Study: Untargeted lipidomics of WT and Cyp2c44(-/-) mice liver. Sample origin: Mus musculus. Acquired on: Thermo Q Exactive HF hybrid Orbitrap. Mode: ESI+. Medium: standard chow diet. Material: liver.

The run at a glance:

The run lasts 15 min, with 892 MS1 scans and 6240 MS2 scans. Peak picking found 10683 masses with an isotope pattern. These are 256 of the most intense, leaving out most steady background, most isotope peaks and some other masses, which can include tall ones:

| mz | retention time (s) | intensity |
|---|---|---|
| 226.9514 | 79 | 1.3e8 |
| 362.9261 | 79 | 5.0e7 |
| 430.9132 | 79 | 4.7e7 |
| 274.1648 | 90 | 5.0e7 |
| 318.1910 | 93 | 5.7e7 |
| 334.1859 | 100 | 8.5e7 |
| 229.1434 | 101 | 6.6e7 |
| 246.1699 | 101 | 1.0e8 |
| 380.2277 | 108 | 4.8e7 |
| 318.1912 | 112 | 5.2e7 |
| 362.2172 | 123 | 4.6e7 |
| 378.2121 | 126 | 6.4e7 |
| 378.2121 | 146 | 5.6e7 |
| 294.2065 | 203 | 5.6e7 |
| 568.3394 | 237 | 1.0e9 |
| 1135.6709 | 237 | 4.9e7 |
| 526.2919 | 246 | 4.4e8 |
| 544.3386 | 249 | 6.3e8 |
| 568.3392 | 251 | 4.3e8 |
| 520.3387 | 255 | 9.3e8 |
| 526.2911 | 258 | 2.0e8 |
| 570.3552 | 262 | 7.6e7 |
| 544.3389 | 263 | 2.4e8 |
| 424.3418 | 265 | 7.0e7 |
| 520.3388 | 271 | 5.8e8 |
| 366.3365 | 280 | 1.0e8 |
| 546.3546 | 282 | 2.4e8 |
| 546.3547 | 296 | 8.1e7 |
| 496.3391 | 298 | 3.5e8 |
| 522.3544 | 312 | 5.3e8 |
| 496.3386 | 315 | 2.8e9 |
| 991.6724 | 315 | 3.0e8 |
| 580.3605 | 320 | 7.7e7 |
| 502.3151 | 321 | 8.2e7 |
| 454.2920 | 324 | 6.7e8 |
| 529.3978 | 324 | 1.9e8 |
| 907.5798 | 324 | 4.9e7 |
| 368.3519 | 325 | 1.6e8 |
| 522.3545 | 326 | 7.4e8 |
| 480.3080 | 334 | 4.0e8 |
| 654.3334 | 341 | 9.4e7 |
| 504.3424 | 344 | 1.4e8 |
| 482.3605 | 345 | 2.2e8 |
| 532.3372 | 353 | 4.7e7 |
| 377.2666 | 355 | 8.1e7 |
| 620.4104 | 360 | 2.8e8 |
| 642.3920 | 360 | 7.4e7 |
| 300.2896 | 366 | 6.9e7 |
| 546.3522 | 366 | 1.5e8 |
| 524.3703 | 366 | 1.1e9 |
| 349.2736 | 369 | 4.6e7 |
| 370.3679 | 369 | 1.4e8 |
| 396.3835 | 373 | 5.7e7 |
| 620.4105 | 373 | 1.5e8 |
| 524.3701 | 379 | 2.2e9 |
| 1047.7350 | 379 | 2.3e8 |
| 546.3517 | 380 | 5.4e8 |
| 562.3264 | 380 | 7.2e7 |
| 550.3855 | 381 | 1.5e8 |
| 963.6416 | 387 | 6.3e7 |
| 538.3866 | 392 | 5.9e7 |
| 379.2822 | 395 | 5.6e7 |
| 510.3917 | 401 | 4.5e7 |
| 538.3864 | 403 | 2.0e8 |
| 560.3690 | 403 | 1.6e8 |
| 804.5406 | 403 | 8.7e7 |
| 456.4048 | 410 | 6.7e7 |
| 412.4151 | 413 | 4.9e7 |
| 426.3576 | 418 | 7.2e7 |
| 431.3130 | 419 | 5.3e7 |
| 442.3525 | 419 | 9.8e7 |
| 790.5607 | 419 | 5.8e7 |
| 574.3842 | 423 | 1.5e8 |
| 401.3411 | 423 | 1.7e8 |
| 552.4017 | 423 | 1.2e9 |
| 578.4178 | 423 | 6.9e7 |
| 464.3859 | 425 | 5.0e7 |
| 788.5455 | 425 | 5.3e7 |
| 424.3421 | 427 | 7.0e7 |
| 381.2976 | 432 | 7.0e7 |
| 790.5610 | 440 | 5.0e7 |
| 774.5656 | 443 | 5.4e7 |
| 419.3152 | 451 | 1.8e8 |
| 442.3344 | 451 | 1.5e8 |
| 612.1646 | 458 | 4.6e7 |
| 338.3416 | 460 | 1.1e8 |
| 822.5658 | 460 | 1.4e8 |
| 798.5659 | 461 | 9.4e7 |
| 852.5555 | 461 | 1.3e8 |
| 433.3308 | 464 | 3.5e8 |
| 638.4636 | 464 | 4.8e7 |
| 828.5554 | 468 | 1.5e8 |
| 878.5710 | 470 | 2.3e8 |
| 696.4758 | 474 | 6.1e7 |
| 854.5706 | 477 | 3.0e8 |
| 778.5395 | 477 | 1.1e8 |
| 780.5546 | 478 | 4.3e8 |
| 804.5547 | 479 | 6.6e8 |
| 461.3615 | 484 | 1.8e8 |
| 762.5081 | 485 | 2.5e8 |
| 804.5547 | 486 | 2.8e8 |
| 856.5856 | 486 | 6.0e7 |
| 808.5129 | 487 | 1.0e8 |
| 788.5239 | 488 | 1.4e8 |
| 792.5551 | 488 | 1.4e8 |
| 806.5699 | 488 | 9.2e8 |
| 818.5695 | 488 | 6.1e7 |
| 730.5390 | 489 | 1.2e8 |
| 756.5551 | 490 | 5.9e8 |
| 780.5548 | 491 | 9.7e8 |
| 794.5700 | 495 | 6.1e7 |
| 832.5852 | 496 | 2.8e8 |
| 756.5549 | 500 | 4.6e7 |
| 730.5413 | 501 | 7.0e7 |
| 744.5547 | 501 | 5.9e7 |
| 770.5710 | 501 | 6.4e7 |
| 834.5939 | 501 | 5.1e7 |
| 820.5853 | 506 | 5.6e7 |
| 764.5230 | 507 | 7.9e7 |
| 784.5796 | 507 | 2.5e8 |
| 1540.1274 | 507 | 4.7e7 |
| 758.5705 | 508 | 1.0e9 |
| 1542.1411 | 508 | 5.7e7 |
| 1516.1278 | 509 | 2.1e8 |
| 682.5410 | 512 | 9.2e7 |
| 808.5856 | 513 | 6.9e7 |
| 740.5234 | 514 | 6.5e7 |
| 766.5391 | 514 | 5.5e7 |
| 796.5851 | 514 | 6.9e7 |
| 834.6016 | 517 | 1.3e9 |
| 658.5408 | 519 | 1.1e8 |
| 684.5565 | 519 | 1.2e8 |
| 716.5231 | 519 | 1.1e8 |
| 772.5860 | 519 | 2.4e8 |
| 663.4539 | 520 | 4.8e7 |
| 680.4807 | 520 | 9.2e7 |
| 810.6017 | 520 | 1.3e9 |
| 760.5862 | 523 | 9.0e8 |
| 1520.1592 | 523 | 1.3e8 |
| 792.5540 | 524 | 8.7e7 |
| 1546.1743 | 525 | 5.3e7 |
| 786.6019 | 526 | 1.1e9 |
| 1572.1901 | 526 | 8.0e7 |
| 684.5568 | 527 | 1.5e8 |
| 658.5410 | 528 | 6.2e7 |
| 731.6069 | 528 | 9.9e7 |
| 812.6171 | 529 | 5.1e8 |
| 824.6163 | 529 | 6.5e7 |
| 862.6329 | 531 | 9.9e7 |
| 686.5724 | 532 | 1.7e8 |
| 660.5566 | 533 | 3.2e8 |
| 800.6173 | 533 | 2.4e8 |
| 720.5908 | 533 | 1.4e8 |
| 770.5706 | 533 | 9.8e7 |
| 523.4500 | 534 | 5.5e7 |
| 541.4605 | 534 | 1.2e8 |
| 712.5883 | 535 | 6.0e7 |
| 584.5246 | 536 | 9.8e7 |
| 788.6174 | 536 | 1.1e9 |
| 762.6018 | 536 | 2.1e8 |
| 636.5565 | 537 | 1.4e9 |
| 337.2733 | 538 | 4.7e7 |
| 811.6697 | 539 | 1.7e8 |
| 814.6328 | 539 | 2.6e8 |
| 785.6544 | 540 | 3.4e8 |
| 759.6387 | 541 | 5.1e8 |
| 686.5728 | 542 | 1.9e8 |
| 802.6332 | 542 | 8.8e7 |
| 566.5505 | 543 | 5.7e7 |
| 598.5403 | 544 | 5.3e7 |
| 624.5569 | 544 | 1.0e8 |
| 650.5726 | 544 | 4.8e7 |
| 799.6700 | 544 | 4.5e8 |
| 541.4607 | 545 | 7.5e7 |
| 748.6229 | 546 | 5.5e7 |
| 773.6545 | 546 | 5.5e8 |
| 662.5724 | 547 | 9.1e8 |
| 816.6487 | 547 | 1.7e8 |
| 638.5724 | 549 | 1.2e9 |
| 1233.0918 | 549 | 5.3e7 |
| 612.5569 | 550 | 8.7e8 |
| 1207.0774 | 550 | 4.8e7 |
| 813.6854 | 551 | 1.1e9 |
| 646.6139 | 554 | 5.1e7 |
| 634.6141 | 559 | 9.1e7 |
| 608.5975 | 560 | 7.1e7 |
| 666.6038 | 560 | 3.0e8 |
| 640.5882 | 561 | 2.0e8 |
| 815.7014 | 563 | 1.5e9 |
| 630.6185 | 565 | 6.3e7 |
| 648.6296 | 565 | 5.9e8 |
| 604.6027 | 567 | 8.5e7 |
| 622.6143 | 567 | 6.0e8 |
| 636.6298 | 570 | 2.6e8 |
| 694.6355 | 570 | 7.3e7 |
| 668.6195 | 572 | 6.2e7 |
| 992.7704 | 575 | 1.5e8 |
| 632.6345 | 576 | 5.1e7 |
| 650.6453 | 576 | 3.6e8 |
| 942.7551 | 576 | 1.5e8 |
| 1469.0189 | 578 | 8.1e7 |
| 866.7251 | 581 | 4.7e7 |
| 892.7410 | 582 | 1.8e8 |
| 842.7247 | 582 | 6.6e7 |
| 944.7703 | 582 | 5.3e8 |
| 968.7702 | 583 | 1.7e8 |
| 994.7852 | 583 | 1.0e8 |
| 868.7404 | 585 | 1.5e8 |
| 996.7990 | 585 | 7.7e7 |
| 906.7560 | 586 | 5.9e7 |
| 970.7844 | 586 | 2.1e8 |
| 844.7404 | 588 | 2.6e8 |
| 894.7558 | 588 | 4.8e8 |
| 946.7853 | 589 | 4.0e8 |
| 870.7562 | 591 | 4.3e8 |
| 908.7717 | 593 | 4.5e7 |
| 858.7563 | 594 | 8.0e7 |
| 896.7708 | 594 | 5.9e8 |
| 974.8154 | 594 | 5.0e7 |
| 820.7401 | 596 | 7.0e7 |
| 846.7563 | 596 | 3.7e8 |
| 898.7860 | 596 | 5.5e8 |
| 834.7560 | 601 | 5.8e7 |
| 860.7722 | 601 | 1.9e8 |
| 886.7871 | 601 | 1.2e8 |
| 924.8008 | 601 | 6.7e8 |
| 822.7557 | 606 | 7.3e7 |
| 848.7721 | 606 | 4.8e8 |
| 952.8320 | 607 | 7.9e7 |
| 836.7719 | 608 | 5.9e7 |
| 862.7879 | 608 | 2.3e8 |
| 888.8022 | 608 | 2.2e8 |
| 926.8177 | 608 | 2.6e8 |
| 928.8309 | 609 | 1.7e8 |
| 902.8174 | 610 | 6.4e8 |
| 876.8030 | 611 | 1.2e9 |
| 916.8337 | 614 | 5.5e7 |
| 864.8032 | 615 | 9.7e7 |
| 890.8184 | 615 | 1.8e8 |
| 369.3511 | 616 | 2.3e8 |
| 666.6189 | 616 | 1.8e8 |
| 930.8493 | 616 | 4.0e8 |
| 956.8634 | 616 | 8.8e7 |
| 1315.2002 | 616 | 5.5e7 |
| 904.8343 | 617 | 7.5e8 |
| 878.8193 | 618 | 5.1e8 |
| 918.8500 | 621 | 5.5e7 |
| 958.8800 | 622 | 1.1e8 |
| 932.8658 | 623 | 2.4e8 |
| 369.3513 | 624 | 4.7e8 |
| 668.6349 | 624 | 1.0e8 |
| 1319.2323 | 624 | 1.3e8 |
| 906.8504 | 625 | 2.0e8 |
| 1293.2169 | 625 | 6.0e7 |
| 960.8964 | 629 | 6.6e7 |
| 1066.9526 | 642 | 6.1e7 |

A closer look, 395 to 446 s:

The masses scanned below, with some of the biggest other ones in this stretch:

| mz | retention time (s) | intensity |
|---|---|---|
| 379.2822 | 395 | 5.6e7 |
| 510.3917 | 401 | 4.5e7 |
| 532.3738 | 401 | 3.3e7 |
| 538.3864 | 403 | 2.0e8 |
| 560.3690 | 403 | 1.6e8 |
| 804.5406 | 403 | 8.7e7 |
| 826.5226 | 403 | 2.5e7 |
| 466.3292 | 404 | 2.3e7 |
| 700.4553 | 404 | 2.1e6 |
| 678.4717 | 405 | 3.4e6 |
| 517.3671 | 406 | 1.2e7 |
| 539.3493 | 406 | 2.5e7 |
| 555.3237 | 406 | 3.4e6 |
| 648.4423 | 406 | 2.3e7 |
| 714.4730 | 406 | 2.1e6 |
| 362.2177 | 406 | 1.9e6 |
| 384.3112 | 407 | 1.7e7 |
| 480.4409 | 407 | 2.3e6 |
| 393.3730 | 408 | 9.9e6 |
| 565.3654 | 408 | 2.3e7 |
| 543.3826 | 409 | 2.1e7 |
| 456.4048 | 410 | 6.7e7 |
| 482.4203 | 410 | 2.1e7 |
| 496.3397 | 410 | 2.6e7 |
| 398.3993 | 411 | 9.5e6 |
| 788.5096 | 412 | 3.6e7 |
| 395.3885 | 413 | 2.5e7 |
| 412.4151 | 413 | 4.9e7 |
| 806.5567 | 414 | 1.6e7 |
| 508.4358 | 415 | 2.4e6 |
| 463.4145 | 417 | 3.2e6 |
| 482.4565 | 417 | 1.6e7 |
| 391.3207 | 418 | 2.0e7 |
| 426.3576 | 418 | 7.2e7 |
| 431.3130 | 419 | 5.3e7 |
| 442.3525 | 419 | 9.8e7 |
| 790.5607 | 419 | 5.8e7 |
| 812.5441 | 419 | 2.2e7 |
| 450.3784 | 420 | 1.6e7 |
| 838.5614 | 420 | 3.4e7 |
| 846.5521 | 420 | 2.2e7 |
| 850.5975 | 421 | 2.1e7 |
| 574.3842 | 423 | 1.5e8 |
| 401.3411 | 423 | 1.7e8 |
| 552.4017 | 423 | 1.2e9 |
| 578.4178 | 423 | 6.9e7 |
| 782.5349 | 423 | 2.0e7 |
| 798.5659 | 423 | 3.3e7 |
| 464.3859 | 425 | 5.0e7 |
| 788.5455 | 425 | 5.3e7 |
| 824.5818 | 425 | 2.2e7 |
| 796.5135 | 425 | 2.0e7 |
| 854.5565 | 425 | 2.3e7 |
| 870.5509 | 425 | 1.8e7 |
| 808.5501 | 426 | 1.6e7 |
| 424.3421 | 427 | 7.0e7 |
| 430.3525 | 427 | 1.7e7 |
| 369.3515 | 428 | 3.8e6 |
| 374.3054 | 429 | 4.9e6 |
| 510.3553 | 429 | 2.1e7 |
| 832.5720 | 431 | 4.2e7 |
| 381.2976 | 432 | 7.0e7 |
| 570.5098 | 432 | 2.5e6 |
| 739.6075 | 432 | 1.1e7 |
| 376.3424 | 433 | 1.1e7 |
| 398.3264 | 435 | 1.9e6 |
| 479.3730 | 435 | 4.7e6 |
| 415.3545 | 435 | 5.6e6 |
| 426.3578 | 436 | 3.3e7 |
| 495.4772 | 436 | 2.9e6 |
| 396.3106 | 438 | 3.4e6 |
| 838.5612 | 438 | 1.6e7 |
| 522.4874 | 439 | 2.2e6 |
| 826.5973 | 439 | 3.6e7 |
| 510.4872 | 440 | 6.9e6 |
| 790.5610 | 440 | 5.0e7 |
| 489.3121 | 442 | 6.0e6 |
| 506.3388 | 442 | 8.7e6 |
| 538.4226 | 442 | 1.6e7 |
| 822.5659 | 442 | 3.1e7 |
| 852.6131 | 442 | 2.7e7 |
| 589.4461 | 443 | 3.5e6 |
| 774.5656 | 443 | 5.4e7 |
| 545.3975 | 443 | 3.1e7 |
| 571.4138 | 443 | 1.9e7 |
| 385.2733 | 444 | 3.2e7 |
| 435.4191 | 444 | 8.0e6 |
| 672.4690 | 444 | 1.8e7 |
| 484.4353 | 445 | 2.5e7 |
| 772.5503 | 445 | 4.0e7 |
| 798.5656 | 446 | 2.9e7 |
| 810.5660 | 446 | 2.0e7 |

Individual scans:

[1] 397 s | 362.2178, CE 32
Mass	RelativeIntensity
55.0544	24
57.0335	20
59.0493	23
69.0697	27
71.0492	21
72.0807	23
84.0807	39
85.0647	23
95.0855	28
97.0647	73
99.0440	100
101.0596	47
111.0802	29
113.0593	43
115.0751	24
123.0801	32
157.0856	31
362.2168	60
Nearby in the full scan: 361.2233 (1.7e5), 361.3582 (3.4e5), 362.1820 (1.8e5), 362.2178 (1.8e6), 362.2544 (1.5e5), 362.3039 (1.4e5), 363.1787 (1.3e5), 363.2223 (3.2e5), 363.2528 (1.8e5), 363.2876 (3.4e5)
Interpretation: Ion formula C17H32NO7+; adduct and structure open. A better scan would help confirm this. (p = 0.95).
Peak formulas, by exact mass:
- 55.0544 = C4H7+
- 57.0335 = C3H5O+
- 59.0493 = C3H7O+
- 69.0697 = C5H9+
- 71.0492 = C4H7O+
- 85.0647 = C5H9O+
- 95.0855 = C7H11+
- 97.0647 = C6H9O+
- 99.0440 = C5H7O2+
- 101.0596 = C5H9O2+
- 111.0802 = C7H11O+
- 113.0593 = C6H9O2+
- 115.0751 = C6H11O2+
- 157.0856 = C8H13O3+
- 362.2168 = C17H32NO7+ precursor

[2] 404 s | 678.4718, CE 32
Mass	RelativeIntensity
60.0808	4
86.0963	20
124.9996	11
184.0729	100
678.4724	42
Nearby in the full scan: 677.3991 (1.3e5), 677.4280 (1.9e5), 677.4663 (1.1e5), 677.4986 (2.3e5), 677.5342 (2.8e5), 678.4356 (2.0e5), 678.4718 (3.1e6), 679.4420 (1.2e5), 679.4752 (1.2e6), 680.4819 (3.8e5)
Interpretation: Ion formula C35H69NO9P+; adduct and structure open. (p = 0.98).
Peak formulas, by exact mass:
- 86.0963 = C5H12N+
- 124.9996 = C2H6O4P+
- 184.0729 = C5H15NO4P+
- 678.4724 = C35H69NO9P+ precursor

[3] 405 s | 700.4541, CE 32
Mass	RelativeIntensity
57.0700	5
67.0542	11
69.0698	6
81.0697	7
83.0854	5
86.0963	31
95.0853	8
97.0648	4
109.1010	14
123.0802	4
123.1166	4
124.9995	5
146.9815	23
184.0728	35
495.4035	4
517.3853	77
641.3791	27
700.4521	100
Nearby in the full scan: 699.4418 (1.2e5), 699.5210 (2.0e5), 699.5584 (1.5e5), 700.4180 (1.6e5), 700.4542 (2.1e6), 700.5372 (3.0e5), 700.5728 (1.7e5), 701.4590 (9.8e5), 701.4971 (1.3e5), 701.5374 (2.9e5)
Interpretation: Likely the lipid PC 27:1;O (C35H68NO9P, [M+Na]+). (p = 0.72).
Peak formulas, by exact mass:
- 57.0700 = C4H9+
- 67.0542 = C5H7+
- 69.0698 = C5H9+
- 81.0697 = C6H9+
- 83.0854 = C6H11+
- 86.0963 = C5H12N+
- 95.0853 = C7H11+
- 97.0648 = C6H9O+
- 109.1010 = C8H13+
- 146.9815 = C2H5NaO4P+
- 641.3791 = C32H59NaO9P+
- 700.4521 = C35H68NNaO9P+ precursor

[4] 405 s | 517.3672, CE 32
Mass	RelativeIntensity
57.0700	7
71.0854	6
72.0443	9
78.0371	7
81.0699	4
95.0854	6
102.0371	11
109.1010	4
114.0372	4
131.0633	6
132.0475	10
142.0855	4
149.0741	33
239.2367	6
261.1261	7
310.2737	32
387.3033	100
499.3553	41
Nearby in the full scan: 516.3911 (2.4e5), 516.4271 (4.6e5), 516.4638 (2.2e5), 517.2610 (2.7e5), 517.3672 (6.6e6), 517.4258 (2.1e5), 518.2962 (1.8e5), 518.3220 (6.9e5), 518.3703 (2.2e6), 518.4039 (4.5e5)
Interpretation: Ion C27H53N2O5S+, likely [M+H]+ of C27H52N2O5S; structure open. (p = 0.98).
Peak formulas, by exact mass:
- 57.0700 = C4H9+
- 71.0854 = C5H11+
- 72.0443 = C3H6NO+
- 78.0371 = C2H8NS+
- 95.0854 = C7H11+
- 102.0371 = C4H8NS+
- 109.1010 = C8H13+
- 131.0633 = C5H11N2S+
- 132.0475 = C5H10NOS+
- 149.0741 = C5H13N2OS+
- 239.2367 = C16H31O+
- 310.2737 = C19H36NO2+
- 387.3033 = C21H43N2O2S+
- 499.3553 = C27H51N2O4S+
Candidates for C27H52N2O5S [M+H]+, with the chance of each:
- 0.14 CCCCCCCCCCCCCCCC(=O)SCCNC(=O)CCNC(=O)C(O)C(C)(C)CO (in silico)
- 0.03 CC(C)CCCCCCCCCCCCC(=O)SCCNC(=O)CCNC(=O)C(O)C(C)(C)CO (in silico)
- 0.83 other

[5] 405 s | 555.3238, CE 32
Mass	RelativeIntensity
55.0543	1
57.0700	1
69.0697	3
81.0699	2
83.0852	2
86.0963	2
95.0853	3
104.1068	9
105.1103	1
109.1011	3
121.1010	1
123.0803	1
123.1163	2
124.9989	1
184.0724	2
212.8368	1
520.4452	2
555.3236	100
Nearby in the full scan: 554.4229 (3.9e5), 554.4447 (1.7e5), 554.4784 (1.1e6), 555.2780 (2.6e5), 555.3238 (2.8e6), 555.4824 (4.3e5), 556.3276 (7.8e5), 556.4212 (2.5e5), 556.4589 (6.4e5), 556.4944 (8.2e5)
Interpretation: Comes out with scan 4, and together they fit one molecule, C27H52N2O5S, as [M+H]+ there and [M+K]+ here. The ion is then C27H52KN2O5S+.
Peak formulas, by exact mass:
- 55.0543 = C4H7+
- 57.0700 = C4H9+
- 69.0697 = C5H9+
- 81.0699 = C6H9+
- 83.0852 = C6H11+
- 86.0963 = C5H12N+
- 95.0853 = C7H11+
- 104.1068 = C5H14NO+
- 109.1011 = C8H13+
- 555.3236 = C27H52KN2O5S+ precursor

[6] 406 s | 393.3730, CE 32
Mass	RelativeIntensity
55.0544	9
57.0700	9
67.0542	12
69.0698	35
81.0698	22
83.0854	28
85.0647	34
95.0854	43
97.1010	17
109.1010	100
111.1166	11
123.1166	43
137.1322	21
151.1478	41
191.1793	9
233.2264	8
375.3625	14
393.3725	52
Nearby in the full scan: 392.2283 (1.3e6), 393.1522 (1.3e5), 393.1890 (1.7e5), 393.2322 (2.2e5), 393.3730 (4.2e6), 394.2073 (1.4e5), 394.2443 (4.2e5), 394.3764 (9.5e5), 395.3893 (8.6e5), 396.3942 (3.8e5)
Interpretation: Ion formula C26H49O2+; adduct and structure open. (p = 0.97).
Peak formulas, by exact mass:
- 55.0544 = C4H7+
- 57.0700 = C4H9+
- 67.0542 = C5H7+
- 69.0698 = C5H9+
- 81.0698 = C6H9+
- 83.0854 = C6H11+
- 85.0647 = C5H9O+
- 95.0854 = C7H11+
- 97.1010 = C7H13+
- 109.1010 = C8H13+
- 111.1166 = C8H15+
- 137.1322 = C10H17+
- 151.1478 = C11H19+
- 191.1793 = C14H23+
- 233.2264 = C17H29+
- 375.3625 = C26H47O+
- 393.3725 = C26H49O2+ precursor

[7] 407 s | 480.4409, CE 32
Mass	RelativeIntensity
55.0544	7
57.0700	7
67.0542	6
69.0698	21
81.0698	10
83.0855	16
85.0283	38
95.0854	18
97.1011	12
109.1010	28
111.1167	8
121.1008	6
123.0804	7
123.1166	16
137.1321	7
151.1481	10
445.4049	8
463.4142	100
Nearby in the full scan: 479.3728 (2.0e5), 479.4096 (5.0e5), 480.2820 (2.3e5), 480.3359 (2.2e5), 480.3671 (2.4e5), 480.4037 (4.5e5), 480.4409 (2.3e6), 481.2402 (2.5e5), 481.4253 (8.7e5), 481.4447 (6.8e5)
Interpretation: Ion formula C30H58NO3+; adduct and structure open. This ion alone may not settle the call. (p = 0.93).
Peak formulas, by exact mass:
- 55.0544 = C4H7+
- 57.0700 = C4H9+
- 67.0542 = C5H7+
- 69.0698 = C5H9+
- 81.0698 = C6H9+
- 83.0855 = C6H11+
- 85.0283 = C4H5O2+
- 95.0854 = C7H11+
- 97.1011 = C7H13+
- 109.1010 = C8H13+
- 111.1167 = C8H15+
- 137.1321 = C10H17+
- 151.1481 = C11H19+
- 445.4049 = C30H53O2+
- 463.4142 = C30H55O3+

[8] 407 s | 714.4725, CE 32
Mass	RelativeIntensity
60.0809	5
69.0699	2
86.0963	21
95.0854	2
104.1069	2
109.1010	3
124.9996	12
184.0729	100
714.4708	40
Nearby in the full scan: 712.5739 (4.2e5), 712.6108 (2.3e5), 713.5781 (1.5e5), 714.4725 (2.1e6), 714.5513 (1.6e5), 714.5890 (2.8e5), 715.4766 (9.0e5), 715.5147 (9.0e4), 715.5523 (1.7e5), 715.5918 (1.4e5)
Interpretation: Ion formula C38H69NO9P+; adduct and structure open. (p = 0.90).
Peak formulas, by exact mass:
- 60.0809 = C3H10N+
- 86.0963 = C5H12N+
- 124.9996 = C2H6O4P+
- 184.0729 = C5H15NO4P+
- 714.4708 = C38H69NO9P+ precursor

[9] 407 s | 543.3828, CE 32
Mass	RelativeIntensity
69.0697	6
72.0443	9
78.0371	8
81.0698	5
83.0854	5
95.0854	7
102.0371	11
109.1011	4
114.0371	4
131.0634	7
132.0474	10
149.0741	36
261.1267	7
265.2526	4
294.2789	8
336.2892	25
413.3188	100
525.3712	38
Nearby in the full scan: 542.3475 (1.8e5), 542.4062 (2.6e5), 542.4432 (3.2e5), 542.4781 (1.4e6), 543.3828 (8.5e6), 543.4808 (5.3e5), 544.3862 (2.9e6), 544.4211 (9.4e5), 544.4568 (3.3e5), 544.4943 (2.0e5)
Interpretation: Ion C29H55N2O5S+, likely [M+H]+ of C29H54N2O5S; structure open. (p = 0.93).
Peak formulas, by exact mass:
- 69.0697 = C5H9+
- 72.0443 = C3H6NO+
- 78.0371 = C2H8NS+
- 81.0698 = C6H9+
- 83.0854 = C6H11+
- 95.0854 = C7H11+
- 102.0371 = C4H8NS+
- 109.1011 = C8H13+
- 131.0634 = C5H11N2S+
- 132.0474 = C5H10NOS+
- 149.0741 = C5H13N2OS+
- 265.2526 = C18H33O+
- 294.2789 = C19H36NO+
- 336.2892 = C21H38NO2+
- 413.3188 = C23H45N2O2S+
- 525.3712 = C29H53N2O4S+
Candidates for C29H54N2O5S [M+H]+, with the chance of each:
- 0.11 CCCCCCCCC=CCCCCCCCC(=O)SCCNC(=O)CCNC(=O)C(O)C(C)(C)CO (in silico)
- 0.89 other

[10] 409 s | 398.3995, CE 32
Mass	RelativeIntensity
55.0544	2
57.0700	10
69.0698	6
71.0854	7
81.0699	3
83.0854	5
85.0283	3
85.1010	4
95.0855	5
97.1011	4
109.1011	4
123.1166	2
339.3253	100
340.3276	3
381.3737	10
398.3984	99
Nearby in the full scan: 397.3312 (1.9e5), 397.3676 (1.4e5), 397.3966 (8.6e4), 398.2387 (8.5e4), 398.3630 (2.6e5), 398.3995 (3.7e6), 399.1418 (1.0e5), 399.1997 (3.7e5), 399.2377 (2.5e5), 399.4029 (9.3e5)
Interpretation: Ion C25H52NO2+, likely [M]+ of C25H52NO2; structure open. (p = 0.81).
Peak formulas, by exact mass:
- 57.0700 = C4H9+
- 69.0698 = C5H9+
- 71.0854 = C5H11+
- 83.0854 = C6H11+
- 95.0855 = C7H11+
- 339.3253 = C22H43O2+
- 381.3737 = C25H49O2+
- 398.3984 = C25H52NO2+ precursor
Candidates for C25H52NO2 [M]+, with the chance of each:
- 0.19 2-icosanoyloxyethyl(trimethyl)azanium, CCCCCCCCCCCCCCCCCCCC(=O)OCC[N+](C)(C)C (in silico)
- 0.81 other

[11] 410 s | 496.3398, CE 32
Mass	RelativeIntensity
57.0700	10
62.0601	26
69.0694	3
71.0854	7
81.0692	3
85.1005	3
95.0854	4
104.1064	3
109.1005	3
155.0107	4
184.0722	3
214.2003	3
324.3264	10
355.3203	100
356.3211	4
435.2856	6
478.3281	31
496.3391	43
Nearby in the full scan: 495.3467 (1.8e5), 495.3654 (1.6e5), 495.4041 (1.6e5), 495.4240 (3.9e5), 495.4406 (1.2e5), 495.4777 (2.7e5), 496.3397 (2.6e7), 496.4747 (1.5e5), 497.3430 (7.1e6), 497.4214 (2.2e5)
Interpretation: Lipid: LPE 19:0 (C24H50NO7P, [M+H]+).
Peak formulas, by exact mass:
- 57.0700 = C4H9+
- 62.0601 = C2H8NO+
- 71.0854 = C5H11+
- 95.0854 = C7H11+
- 324.3264 = C21H42NO+
- 355.3203 = C22H43O3+
- 435.2856 = C22H44O6P+
- 478.3281 = C24H49NO6P+
- 496.3391 = C24H51NO7P+ precursor

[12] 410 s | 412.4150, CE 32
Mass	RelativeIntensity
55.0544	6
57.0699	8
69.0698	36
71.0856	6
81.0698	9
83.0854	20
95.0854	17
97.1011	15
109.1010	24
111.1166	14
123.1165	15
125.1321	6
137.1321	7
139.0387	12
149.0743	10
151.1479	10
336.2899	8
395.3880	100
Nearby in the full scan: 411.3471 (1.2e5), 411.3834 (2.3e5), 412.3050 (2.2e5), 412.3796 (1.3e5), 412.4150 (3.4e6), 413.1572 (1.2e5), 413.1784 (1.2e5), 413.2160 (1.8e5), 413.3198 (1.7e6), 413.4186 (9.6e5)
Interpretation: Ion C26H54NO2+, likely [M+NH4]+ of C26H50O2; structure open. (p = 0.95).
Peak formulas, by exact mass:
- 55.0544 = C4H7+
- 57.0699 = C4H9+
- 69.0698 = C5H9+
- 71.0856 = C5H11+
- 81.0698 = C6H9+
- 83.0854 = C6H11+
- 95.0854 = C7H11+
- 97.1011 = C7H13+
- 109.1010 = C8H13+
- 111.1166 = C8H15+
- 125.1321 = C9H17+
- 137.1321 = C10H17+
- 151.1479 = C11H19+
- 395.3880 = C26H51O2+

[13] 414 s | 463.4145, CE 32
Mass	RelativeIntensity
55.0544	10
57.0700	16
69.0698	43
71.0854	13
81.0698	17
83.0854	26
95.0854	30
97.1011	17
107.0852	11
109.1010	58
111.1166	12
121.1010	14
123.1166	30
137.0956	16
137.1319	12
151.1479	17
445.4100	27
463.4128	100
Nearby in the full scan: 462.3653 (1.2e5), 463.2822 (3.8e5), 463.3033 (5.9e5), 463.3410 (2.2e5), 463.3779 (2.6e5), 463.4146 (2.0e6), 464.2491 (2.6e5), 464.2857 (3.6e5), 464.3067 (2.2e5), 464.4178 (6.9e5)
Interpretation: Best ion formula, uncertain: C30H55O3+. (p = 0.88).
Peak formulas, by exact mass:
- 55.0544 = C4H7+
- 57.0700 = C4H9+
- 69.0698 = C5H9+
- 71.0854 = C5H11+
- 81.0698 = C6H9+
- 83.0854 = C6H11+
- 95.0854 = C7H11+
- 97.1011 = C7H13+
- 107.0852 = C8H11+
- 109.1010 = C8H13+
- 111.1166 = C8H15+
- 137.0956 = C9H13O+
- 137.1319 = C10H17+
- 151.1479 = C11H19+
- 463.4128 = C30H55O3+ precursor

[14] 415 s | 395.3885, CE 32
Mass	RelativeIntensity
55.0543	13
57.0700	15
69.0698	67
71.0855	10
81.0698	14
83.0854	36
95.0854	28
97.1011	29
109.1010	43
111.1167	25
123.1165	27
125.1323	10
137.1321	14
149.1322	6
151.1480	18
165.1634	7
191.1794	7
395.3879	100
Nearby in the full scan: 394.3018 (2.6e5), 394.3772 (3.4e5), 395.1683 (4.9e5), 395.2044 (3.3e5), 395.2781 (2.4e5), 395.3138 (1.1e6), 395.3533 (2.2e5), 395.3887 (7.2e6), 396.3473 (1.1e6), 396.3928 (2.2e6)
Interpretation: Comes out with scan 12, and the two masses fit one molecule, C26H50O2, as [M+NH4]+ there and [M+H]+ here. The ion is then C26H51O2+.
Peak formulas, by exact mass:
- 55.0543 = C4H7+
- 57.0700 = C4H9+
- 69.0698 = C5H9+
- 71.0855 = C5H11+
- 81.0698 = C6H9+
- 83.0854 = C6H11+
- 95.0854 = C7H11+
- 97.1011 = C7H13+
- 109.1010 = C8H13+
- 111.1167 = C8H15+
- 125.1323 = C9H17+
- 137.1321 = C10H17+
- 149.1322 = C11H17+
- 151.1480 = C11H19+
- 165.1634 = C12H21+
- 191.1794 = C14H23+
- 395.3879 = C26H51O2+ precursor

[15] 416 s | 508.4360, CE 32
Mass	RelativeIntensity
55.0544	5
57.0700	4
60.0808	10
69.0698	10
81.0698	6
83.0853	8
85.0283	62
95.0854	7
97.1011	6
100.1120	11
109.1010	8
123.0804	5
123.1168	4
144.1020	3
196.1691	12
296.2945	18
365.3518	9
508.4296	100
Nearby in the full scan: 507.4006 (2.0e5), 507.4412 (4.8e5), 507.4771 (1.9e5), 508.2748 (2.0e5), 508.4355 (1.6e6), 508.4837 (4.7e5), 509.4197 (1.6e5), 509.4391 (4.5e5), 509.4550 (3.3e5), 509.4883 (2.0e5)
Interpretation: Low-mass fragments fit 144.1020 C7H14NO2+, 109.1010 C8H13+, 100.1120 C6H14N+, 97.1011 C7H13+, 95.0854 C7H11+, 85.0283 C4H5O2+, 83.0853 C6H11+, 81.0698 C6H9+, 69.0698 C5H9+, 60.0808 C3H10N+, 57.0700 C4H9+, 55.0544 C4H7+. Possible markers: 85.0283 (the acylcarnitine marker). No confident formula. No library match.

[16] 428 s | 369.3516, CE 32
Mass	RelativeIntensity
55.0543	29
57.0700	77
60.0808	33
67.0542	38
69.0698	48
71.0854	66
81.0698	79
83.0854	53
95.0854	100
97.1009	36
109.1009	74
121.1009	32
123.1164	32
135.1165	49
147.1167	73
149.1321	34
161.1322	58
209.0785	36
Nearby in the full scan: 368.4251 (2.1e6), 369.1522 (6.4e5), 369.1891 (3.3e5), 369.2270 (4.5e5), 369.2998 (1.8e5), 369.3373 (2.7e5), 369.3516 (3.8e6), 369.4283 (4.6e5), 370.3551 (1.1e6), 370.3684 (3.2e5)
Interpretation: Low-mass fragments fit 161.1322 C12H17+, 149.1321 C11H17+, 147.1167 C11H15+, 135.1165 C10H15+, 109.1009 C8H13+, 97.1009 C7H13+, 95.0854 C7H11+, 83.0854 C6H11+, 81.0698 C6H9+, 71.0854 C5H11+, 69.0698 C5H9+, 67.0542 C5H7+, 60.0808 C3H10N+, 57.0700 C4H9+, 55.0543 C4H7+. No confident formula. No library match.

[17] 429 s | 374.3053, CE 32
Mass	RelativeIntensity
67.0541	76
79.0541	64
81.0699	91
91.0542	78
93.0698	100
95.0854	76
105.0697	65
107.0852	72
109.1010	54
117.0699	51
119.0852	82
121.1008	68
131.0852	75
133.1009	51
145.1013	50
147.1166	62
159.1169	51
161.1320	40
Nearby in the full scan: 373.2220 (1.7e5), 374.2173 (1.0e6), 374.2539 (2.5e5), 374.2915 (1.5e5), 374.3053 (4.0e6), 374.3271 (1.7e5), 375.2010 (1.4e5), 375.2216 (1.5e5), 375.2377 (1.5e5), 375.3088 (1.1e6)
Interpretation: Ion formula C24H40NO2+; adduct and structure open. (p = 0.99).
Peak formulas, by exact mass:
- 67.0541 = C5H7+
- 79.0541 = C6H7+
- 81.0699 = C6H9+
- 91.0542 = C7H7+
- 93.0698 = C7H9+
- 95.0854 = C7H11+
- 105.0697 = C8H9+
- 107.0852 = C8H11+
- 109.1010 = C8H13+
- 117.0699 = C9H9+
- 119.0852 = C9H11+
- 131.0852 = C10H11+
- 133.1009 = C10H13+
- 145.1013 = C11H13+
- 147.1166 = C11H15+
- 159.1169 = C12H15+
- 161.1320 = C12H17+

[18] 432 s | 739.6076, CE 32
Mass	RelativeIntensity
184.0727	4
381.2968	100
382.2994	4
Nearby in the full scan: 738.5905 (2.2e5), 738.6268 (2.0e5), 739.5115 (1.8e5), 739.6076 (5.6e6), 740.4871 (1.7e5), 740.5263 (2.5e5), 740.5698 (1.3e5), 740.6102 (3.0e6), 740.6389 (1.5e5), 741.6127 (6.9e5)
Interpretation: Ion formula C42H84NaO8+; adduct and structure open. (p = 0.96).
Peak formulas, by exact mass:
- 381.2968 = C21H42NaO4+

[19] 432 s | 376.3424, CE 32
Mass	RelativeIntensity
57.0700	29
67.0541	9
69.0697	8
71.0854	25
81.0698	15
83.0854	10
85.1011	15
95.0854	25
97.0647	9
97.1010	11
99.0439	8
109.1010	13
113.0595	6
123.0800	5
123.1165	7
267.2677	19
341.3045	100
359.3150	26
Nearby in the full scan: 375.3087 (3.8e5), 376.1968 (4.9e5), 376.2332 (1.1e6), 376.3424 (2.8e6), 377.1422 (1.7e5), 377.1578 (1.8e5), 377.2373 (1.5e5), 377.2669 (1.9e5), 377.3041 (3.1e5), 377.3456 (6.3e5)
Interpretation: Tentative: MG 18:0 (C21H42O4, [M+NH4]+).
Peak formulas, by exact mass:
- 71.0854 = C5H11+
- 81.0698 = C6H9+
- 83.0854 = C6H11+
- 85.1011 = C6H13+
- 95.0854 = C7H11+
- 97.1010 = C7H13+
- 109.1010 = C8H13+
- 267.2677 = C18H35O+
- 341.3045 = C21H41O3+

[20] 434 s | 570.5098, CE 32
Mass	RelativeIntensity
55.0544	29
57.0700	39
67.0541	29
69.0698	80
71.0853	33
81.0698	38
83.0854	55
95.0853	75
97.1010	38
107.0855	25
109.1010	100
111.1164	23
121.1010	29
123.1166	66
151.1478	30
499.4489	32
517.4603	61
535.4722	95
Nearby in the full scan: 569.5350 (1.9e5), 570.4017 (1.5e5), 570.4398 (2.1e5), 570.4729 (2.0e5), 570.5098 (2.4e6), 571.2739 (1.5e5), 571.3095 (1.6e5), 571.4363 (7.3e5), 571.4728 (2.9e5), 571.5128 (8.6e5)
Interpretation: Ion C34H68NO5+, likely [M+NH4]+ of C34H64O5; structure open. (p = 0.98).
Peak formulas, by exact mass:
- 55.0544 = C4H7+
- 57.0700 = C4H9+
- 67.0541 = C5H7+
- 69.0698 = C5H9+
- 71.0853 = C5H11+
- 81.0698 = C6H9+
- 83.0854 = C6H11+
- 95.0853 = C7H11+
- 97.1010 = C7H13+
- 107.0855 = C8H11+
- 109.1010 = C8H13+
- 111.1164 = C8H15+
- 151.1478 = C11H19+
- 499.4489 = C34H59O2+
- 517.4603 = C34H61O3+
- 535.4722 = C34H63O4+

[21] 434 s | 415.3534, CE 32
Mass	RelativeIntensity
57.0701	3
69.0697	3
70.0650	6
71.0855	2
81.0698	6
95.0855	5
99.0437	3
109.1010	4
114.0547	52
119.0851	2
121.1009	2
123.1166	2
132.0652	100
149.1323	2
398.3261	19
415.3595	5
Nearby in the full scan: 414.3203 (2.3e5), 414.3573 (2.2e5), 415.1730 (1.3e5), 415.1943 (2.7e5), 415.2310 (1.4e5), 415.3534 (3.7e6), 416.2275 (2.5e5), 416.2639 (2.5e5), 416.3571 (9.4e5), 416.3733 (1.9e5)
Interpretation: Ion C23H47N2O4+, likely [M+NH4]+ of C23H43NO4; structure open. (p = 0.73).
Peak formulas, by exact mass:
- 70.0650 = C4H8N+
- 81.0698 = C6H9+
- 95.0855 = C7H11+
- 114.0547 = C5H8NO2+
- 132.0652 = C5H10NO3+
- 398.3261 = C23H44NO4+

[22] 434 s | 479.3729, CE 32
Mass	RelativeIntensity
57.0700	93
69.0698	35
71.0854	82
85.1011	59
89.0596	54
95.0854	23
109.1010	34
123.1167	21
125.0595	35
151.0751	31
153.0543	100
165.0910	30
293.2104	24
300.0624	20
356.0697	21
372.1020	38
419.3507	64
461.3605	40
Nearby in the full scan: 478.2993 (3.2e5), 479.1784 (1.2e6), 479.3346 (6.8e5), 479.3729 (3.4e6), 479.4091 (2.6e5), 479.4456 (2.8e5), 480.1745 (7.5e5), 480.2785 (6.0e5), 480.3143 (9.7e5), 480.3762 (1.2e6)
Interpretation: Ion C29H51O5+, likely [M+H]+ of C29H50O5; structure open. (p = 0.95).
Peak formulas, by exact mass:
- 57.0700 = C4H9+
- 69.0698 = C5H9+
- 71.0854 = C5H11+
- 85.1011 = C6H13+
- 95.0854 = C7H11+
- 109.1010 = C8H13+
- 125.0595 = C7H9O2+
- 151.0751 = C9H11O2+
- 153.0543 = C8H9O3+
- 165.0910 = C10H13O2+
- 293.2104 = C18H29O3+
- 419.3507 = C27H47O3+
- 461.3605 = C29H49O4+

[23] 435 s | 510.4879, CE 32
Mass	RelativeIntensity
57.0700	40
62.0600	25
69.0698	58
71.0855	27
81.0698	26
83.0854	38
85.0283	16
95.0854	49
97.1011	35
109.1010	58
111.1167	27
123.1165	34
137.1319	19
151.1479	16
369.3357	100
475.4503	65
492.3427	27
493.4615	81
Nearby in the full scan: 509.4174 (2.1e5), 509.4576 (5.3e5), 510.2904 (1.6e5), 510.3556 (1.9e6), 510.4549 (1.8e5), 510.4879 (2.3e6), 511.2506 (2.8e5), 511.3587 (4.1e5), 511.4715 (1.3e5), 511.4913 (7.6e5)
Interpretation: Ion formula C32H64NO3+; adduct and structure open. (p = 0.92).
Peak formulas, by exact mass:
- 57.0700 = C4H9+
- 69.0698 = C5H9+
- 71.0855 = C5H11+
- 81.0698 = C6H9+
- 83.0854 = C6H11+
- 85.0283 = C4H5O2+
- 95.0854 = C7H11+
- 97.1011 = C7H13+
- 109.1010 = C8H13+
- 111.1167 = C8H15+
- 137.1319 = C10H17+
- 151.1479 = C11H19+
- 369.3357 = C23H45O3+
- 475.4503 = C32H59O2+
- 493.4615 = C32H61O3+

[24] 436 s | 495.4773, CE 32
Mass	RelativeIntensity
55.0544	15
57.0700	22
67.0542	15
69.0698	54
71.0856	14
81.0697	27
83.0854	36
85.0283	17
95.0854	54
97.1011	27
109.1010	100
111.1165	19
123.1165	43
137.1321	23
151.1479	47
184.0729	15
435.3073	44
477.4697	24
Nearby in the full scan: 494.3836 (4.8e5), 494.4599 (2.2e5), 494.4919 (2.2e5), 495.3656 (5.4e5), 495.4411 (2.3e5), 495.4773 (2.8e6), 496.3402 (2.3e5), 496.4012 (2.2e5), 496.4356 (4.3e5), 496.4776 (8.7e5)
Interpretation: Best ion formula, uncertain: C32H63O3+. This ion alone may not settle the call. (p = 0.86).
Peak formulas, by exact mass:
- 55.0544 = C4H7+
- 57.0700 = C4H9+
- 67.0542 = C5H7+
- 69.0698 = C5H9+
- 71.0856 = C5H11+
- 81.0697 = C6H9+
- 83.0854 = C6H11+
- 85.0283 = C4H5O2+
- 95.0854 = C7H11+
- 97.1011 = C7H13+
- 109.1010 = C8H13+
- 111.1165 = C8H15+
- 137.1321 = C10H17+
- 151.1479 = C11H19+

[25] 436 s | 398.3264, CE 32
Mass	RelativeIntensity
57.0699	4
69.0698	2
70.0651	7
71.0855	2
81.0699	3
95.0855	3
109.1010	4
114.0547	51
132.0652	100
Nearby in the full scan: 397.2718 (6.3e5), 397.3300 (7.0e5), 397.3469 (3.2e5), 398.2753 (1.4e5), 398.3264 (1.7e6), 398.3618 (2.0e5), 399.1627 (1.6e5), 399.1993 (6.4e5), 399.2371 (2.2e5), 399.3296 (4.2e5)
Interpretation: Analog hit: Ser-C18:0 | CCCCCCCCCCCCCCCCCC(=O)NC(CO)C(=O)O | [M+H]+ | delta +26.0157 | +C2H2. So [M+H]+ of C23H43NO4. Reads as C2H2 more (two carbons and a double bond). The link is tentative.
Peak formulas, by exact mass:
- 81.0699 = C6H9+
- 95.0855 = C7H11+
- 109.1010 = C8H13+
- 114.0547 = C5H8NO2+
- 132.0652 = C5H10NO3+

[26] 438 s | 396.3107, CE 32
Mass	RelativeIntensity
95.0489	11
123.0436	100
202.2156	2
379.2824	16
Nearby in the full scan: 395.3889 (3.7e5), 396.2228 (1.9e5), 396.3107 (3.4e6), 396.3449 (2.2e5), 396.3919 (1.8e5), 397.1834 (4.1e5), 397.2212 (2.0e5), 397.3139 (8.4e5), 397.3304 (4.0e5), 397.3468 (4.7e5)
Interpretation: Ion C23H42NO4+, likely [M+NH4]+ of C23H38O4; structure open. (p = 0.98).
Peak formulas, by exact mass:
- 95.0489 = C6H7O+
- 123.0436 = C7H7O2+
- 379.2824 = C23H39O4+

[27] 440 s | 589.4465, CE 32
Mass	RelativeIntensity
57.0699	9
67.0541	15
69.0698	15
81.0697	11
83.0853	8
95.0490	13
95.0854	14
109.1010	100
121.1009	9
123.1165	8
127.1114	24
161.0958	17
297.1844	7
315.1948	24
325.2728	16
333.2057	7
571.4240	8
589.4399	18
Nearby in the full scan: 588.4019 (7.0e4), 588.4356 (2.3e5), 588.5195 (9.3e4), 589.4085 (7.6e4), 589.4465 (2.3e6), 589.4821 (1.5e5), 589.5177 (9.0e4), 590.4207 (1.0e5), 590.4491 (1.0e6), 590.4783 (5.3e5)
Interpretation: Ion formula C36H61O6+; adduct and structure open. (p = 0.93).
Peak formulas, by exact mass:
- 57.0699 = C4H9+
- 67.0541 = C5H7+
- 69.0698 = C5H9+
- 81.0697 = C6H9+
- 83.0853 = C6H11+
- 95.0490 = C6H7O+
- 95.0854 = C7H11+
- 109.1010 = C8H13+
- 127.1114 = C8H15O+
- 161.0958 = C11H13O+
- 297.1844 = C20H25O2+
- 315.1948 = C20H27O3+
- 325.2728 = C20H37O3+
- 333.2057 = C20H29O4+
- 589.4399 = C36H61O6+ precursor

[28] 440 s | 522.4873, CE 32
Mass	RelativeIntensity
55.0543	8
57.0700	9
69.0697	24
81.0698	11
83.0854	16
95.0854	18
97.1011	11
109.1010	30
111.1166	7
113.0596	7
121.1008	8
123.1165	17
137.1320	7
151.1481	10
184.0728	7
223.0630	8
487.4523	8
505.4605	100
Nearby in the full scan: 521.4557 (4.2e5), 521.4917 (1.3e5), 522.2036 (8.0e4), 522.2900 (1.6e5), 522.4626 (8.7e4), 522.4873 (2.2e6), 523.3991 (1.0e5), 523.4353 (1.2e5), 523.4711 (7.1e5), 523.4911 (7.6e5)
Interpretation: Best ion formula, uncertain: C33H64NO3+. This ion alone may not settle the call. (p = 0.84).
Peak formulas, by exact mass:
- 55.0543 = C4H7+
- 57.0700 = C4H9+
- 69.0697 = C5H9+
- 81.0698 = C6H9+
- 83.0854 = C6H11+
- 95.0854 = C7H11+
- 97.1011 = C7H13+
- 109.1010 = C8H13+
- 111.1166 = C8H15+
- 113.0596 = C6H9O2+
- 137.1320 = C10H17+
- 151.1481 = C11H19+
- 487.4523 = C33H59O2+
- 505.4605 = C33H61O3+

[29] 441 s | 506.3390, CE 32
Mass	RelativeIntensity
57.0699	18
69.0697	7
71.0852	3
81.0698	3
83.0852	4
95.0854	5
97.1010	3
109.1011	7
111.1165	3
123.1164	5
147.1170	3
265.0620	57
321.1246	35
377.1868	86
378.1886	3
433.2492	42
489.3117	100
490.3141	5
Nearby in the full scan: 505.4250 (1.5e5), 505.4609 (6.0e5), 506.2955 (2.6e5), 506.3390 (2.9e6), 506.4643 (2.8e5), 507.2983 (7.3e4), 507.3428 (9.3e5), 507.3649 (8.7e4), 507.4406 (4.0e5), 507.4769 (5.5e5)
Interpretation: Tentatively bis(2,4-ditert-butylphenyl) methyl phosphate, COP(=O)(Oc1ccc(C(C)(C)C)cc1C(C)(C)C)Oc1ccc(C(C)(C)C)cc1C(C)(C)C (C29H45O4P, [M+NH4]+). (p = 0.61).
Peak formulas, by exact mass:
- 57.0699 = C4H9+
- 69.0697 = C5H9+
- 95.0854 = C7H11+
- 109.1011 = C8H13+
- 265.0620 = C13H14O4P+
- 321.1246 = C17H22O4P+
- 377.1868 = C21H30O4P+
- 433.2492 = C25H38O4P+
- 489.3117 = C29H46O4P+
Candidates for C29H45O4P [M+NH4]+, with the chance of each:
- 0.61 bis(2,4-ditert-butylphenyl) methyl phosphate, COP(=O)(Oc1ccc(C(C)(C)C)cc1C(C)(C)C)Oc1ccc(C(C)(C)C)cc1C(C)(C)C
- 0.39 other

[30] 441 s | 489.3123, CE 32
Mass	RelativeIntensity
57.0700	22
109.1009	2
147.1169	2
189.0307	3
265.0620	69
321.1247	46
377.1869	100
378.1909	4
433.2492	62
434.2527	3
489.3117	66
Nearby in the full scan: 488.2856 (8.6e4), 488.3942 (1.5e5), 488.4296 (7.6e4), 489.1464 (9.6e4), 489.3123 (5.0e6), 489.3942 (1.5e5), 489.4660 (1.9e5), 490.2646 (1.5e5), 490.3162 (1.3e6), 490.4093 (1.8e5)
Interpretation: Comes out with scan 29, and together they fit one molecule, C29H45O4P, as [M+NH4]+ there and [M+H]+ here. So this ion is probably C29H46O4P+.
Peak formulas, by exact mass:
- 57.0700 = C4H9+
- 265.0620 = C13H14O4P+
- 321.1247 = C17H22O4P+
- 377.1869 = C21H30O4P+
- 433.2492 = C25H38O4P+
- 489.3117 = C29H46O4P+ precursor

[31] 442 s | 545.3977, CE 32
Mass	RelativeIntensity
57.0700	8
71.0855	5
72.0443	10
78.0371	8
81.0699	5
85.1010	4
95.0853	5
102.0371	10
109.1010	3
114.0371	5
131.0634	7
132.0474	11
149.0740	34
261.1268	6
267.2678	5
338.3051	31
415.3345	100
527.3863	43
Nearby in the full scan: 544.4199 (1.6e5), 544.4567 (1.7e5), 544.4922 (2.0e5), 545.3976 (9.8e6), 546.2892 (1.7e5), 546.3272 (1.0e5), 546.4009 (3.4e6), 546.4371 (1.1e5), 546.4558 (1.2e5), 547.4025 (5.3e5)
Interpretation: Ion C29H57N2O5S+, likely [M+H]+ of C29H56N2O5S; structure open. (p = 0.96).
Peak formulas, by exact mass:
- 57.0700 = C4H9+
- 71.0855 = C5H11+
- 72.0443 = C3H6NO+
- 78.0371 = C2H8NS+
- 81.0699 = C6H9+
- 95.0853 = C7H11+
- 102.0371 = C4H8NS+
- 114.0371 = C5H8NS+
- 131.0634 = C5H11N2S+
- 132.0474 = C5H10NOS+
- 149.0740 = C5H13N2OS+
- 267.2678 = C18H35O+
- 338.3051 = C21H40NO2+
- 415.3345 = C23H47N2O2S+
- 527.3863 = C29H55N2O4S+
Candidates for C29H56N2O5S [M+H]+, with the chance of each:
- 0.21 CCCCCCCCCCCCCCCCCC(=O)SCCNC(=O)CCNC(=O)C(O)C(C)(C)CO (in silico)
- 0.79 other

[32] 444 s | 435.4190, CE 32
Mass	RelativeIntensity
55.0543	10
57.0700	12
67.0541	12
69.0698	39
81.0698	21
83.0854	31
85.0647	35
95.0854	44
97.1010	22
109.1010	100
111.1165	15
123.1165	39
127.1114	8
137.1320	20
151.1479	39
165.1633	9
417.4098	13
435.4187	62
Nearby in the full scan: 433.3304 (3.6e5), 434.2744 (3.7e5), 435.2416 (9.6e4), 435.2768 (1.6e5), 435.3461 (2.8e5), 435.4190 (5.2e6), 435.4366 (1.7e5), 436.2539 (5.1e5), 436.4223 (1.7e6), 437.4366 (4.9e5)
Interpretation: Ion formula C29H55O2+; adduct and structure open. (p = 0.96).
Peak formulas, by exact mass:
- 55.0543 = C4H7+
- 57.0700 = C4H9+
- 67.0541 = C5H7+
- 69.0698 = C5H9+
- 81.0698 = C6H9+
- 83.0854 = C6H11+
- 85.0647 = C5H9O+
- 95.0854 = C7H11+
- 97.1010 = C7H13+
- 109.1010 = C8H13+
- 111.1165 = C8H15+
- 127.1114 = C8H15O+
- 137.1320 = C10H17+
- 151.1479 = C11H19+
- 165.1633 = C12H21+
- 417.4098 = C29H53O+
- 435.4187 = C29H55O2+ precursor

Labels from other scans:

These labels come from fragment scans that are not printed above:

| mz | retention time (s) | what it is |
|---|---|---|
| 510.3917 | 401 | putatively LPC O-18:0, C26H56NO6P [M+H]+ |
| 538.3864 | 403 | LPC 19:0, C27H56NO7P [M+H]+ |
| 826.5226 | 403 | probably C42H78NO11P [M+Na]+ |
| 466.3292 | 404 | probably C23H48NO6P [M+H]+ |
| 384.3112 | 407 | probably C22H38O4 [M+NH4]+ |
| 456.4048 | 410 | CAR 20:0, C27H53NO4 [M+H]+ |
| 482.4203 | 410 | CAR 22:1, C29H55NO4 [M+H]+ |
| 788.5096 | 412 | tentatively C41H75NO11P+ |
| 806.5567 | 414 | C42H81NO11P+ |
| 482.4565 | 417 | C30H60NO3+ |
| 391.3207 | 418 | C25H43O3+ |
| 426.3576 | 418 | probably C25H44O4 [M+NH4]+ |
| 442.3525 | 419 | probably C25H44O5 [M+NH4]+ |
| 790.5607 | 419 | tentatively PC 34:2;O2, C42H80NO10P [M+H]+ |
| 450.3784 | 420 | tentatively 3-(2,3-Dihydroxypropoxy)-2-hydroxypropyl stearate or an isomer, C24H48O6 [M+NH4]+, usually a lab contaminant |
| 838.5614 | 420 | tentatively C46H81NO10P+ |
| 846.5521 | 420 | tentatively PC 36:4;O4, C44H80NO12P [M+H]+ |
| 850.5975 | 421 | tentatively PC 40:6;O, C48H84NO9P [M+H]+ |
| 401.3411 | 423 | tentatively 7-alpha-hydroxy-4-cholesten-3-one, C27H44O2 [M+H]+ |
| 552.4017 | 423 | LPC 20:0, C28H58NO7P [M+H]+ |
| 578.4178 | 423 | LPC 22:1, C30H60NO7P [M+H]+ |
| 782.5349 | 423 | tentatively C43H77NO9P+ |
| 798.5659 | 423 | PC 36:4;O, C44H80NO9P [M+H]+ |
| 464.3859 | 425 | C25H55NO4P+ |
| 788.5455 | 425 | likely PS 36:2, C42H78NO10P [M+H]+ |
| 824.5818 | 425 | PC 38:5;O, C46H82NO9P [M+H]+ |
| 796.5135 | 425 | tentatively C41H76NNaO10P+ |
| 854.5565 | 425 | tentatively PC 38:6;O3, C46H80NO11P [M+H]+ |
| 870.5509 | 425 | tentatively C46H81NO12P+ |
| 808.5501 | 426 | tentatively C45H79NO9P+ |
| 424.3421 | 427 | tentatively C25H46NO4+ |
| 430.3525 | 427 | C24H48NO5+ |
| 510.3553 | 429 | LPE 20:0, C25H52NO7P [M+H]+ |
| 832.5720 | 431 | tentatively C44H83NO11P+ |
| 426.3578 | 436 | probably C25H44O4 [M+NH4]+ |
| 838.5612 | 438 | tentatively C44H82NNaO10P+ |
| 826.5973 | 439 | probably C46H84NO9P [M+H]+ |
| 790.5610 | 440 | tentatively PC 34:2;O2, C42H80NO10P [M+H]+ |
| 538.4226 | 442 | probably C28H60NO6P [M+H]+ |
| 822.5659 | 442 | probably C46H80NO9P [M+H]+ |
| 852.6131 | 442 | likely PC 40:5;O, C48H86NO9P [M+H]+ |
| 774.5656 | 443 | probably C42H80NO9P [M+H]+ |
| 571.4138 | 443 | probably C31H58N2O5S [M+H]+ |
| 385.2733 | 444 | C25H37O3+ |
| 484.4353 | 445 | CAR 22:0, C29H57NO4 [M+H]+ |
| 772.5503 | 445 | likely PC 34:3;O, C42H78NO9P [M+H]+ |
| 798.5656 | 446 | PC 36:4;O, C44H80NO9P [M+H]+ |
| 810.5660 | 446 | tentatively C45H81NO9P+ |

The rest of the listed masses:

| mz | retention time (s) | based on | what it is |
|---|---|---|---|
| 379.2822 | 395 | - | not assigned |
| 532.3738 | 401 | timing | probably [M+Na]+ of the molecule that gives 510.3917 (putatively LPC O-18:0) |
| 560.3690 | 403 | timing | probably [M+Na]+ of the molecule that gives 538.3864 (LPC 19:0) |
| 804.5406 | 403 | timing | probably [M+H]+ of the molecule that gives 826.5226 (C42H78NO11P) |
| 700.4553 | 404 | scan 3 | likely PC 27:1;O, C35H68NO9P [M+Na]+ |
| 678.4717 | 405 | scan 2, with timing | probably [M+H]+ of the molecule that gives 700.4553 (likely PC 27:1;O) |
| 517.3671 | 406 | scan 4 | probably C27H52N2O5S [M+H]+ |
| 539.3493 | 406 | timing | probably [M+Na]+ of the molecule that gives 517.3671 (C27H52N2O5S) |
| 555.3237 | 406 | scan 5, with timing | probably [M+K]+ of the molecule that gives 517.3671 (C27H52N2O5S) |
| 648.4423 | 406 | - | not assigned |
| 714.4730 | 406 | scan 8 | C38H69NO9P+ |
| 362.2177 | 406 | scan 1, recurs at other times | probably C17H32NO7+ (perhaps background, or a peak's tail) |
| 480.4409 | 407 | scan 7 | probably C30H58NO3+ |
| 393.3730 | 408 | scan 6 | C26H49O2+ |
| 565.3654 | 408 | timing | probably [M+Na]+ of the molecule that gives 543.3826 (C29H54N2O5S) |
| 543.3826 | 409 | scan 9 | probably C29H54N2O5S [M+H]+ |
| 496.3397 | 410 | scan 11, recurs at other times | LPE 19:0, C24H50NO7P [M+H]+ (perhaps background, or a peak's tail) |
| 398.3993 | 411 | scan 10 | probably C25H52NO2 [M]+ |
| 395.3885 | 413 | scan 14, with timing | probably [M+H]+ of the molecule that gives 412.4151 (C26H50O2) |
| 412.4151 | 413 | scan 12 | probably C26H50O2 [M+NH4]+ |
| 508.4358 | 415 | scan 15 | not assigned |
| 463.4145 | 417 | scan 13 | tentatively C30H55O3+ |
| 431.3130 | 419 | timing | probably [M+Na]+ of the molecule that gives 426.3576 (C25H44O4) |
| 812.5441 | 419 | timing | probably [M+Na]+ of the molecule that gives 790.5607 (tentatively PC 34:2;O2) |
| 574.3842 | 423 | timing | probably [M+Na]+ of the molecule that gives 552.4017 (LPC 20:0) |
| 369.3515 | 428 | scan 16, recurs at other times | not assigned (perhaps background, or a peak's tail) |
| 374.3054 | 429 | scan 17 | C24H40NO2+ |
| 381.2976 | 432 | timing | probably [M+Na]+ of the molecule that gives 376.3424 (tentatively MG 18:0 or an isomer) |
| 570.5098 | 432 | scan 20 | probably C34H64O5 [M+NH4]+ |
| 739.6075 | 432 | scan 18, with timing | probably [2M+Na]+ of the molecule that gives 376.3424 (tentatively MG 18:0 or an isomer) |
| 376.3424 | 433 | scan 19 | tentatively MG 18:0 or an isomer, C21H42O4 [M+NH4]+ |
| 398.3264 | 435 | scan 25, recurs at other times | probably C23H43NO4 [M+H]+ (perhaps background, or a peak's tail) |
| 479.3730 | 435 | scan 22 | probably C29H50O5 [M+H]+ |
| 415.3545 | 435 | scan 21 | probably C23H43NO4 [M+NH4]+ |
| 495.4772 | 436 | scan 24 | tentatively C32H63O3+ |
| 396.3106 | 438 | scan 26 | probably C23H38O4 [M+NH4]+ |
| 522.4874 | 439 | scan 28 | tentatively C33H64NO3+ |
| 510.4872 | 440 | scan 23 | C32H64NO3+ |
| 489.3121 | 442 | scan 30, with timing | probably [M+H]+ of the molecule that gives 506.3388 (tentatively bis(2,4-ditert-butylphenyl) methyl phosphate), usually a lab contaminant |
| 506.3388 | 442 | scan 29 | tentatively bis(2,4-ditert-butylphenyl) methyl phosphate, C29H45O4P [M+NH4]+, usually a lab contaminant |
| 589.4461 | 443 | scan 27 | C36H61O6+ |
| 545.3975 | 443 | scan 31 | probably C29H56N2O5S [M+H]+ |
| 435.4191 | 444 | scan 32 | C29H55O2+ |
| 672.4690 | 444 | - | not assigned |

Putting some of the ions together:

- At 401 s, 2 masses probably come from one molecule, putatively LPC O-18:0 (C26H56NO6P): 510.3917 [M+H]+ and 532.3738 [M+Na]+.
- At 403 s, 2 masses probably come from one molecule, LPC 19:0 (C27H56NO7P): 538.3864 [M+H]+ and 560.3690 [M+Na]+.
- At 403 s, 2 masses probably come from one molecule, C42H78NO11P: 826.5226 [M+Na]+ and 804.5406 [M+H]+.
- At 404 s, 2 masses probably come from one molecule, likely PC 27:1;O (C35H68NO9P): 700.4553 [M+Na]+ and 678.4717 [M+H]+.
- At 406 s, 3 masses probably come from one molecule, C27H52N2O5S: 517.3671 [M+H]+, 539.3493 [M+Na]+ and 555.3237 [M+K]+.
- At 409 s, 2 masses probably come from one molecule, C29H54N2O5S: 543.3826 [M+H]+ and 565.3654 [M+Na]+.
- At 413 s, 2 masses probably come from one molecule, C26H50O2: 412.4151 [M+NH4]+ and 395.3885 [M+H]+.
- At 418 s, 2 masses probably come from one molecule, C25H44O4: 426.3576 [M+NH4]+ and 431.3130 [M+Na]+.
- At 419 s, 2 masses probably come from one molecule, tentatively PC 34:2;O2 (C42H80NO10P): 790.5607 [M+H]+ and 812.5441 [M+Na]+.
- At 423 s, 2 masses probably come from one molecule, LPC 20:0 (C28H58NO7P): 552.4017 [M+H]+ and 574.3842 [M+Na]+.
- At 433 s, 3 masses probably come from one molecule, tentatively MG 18:0 or an isomer (C21H42O4): 376.3424 [M+NH4]+, 381.2976 [M+Na]+ and 739.6075 [2M+Na]+.
- At 442 s, 2 masses probably come from one molecule, tentatively bis(2,4-ditert-butylphenyl) methyl phosphate (C29H45O4P), usually a lab contaminant: 506.3388 [M+NH4]+ and 489.3121 [M+H]+.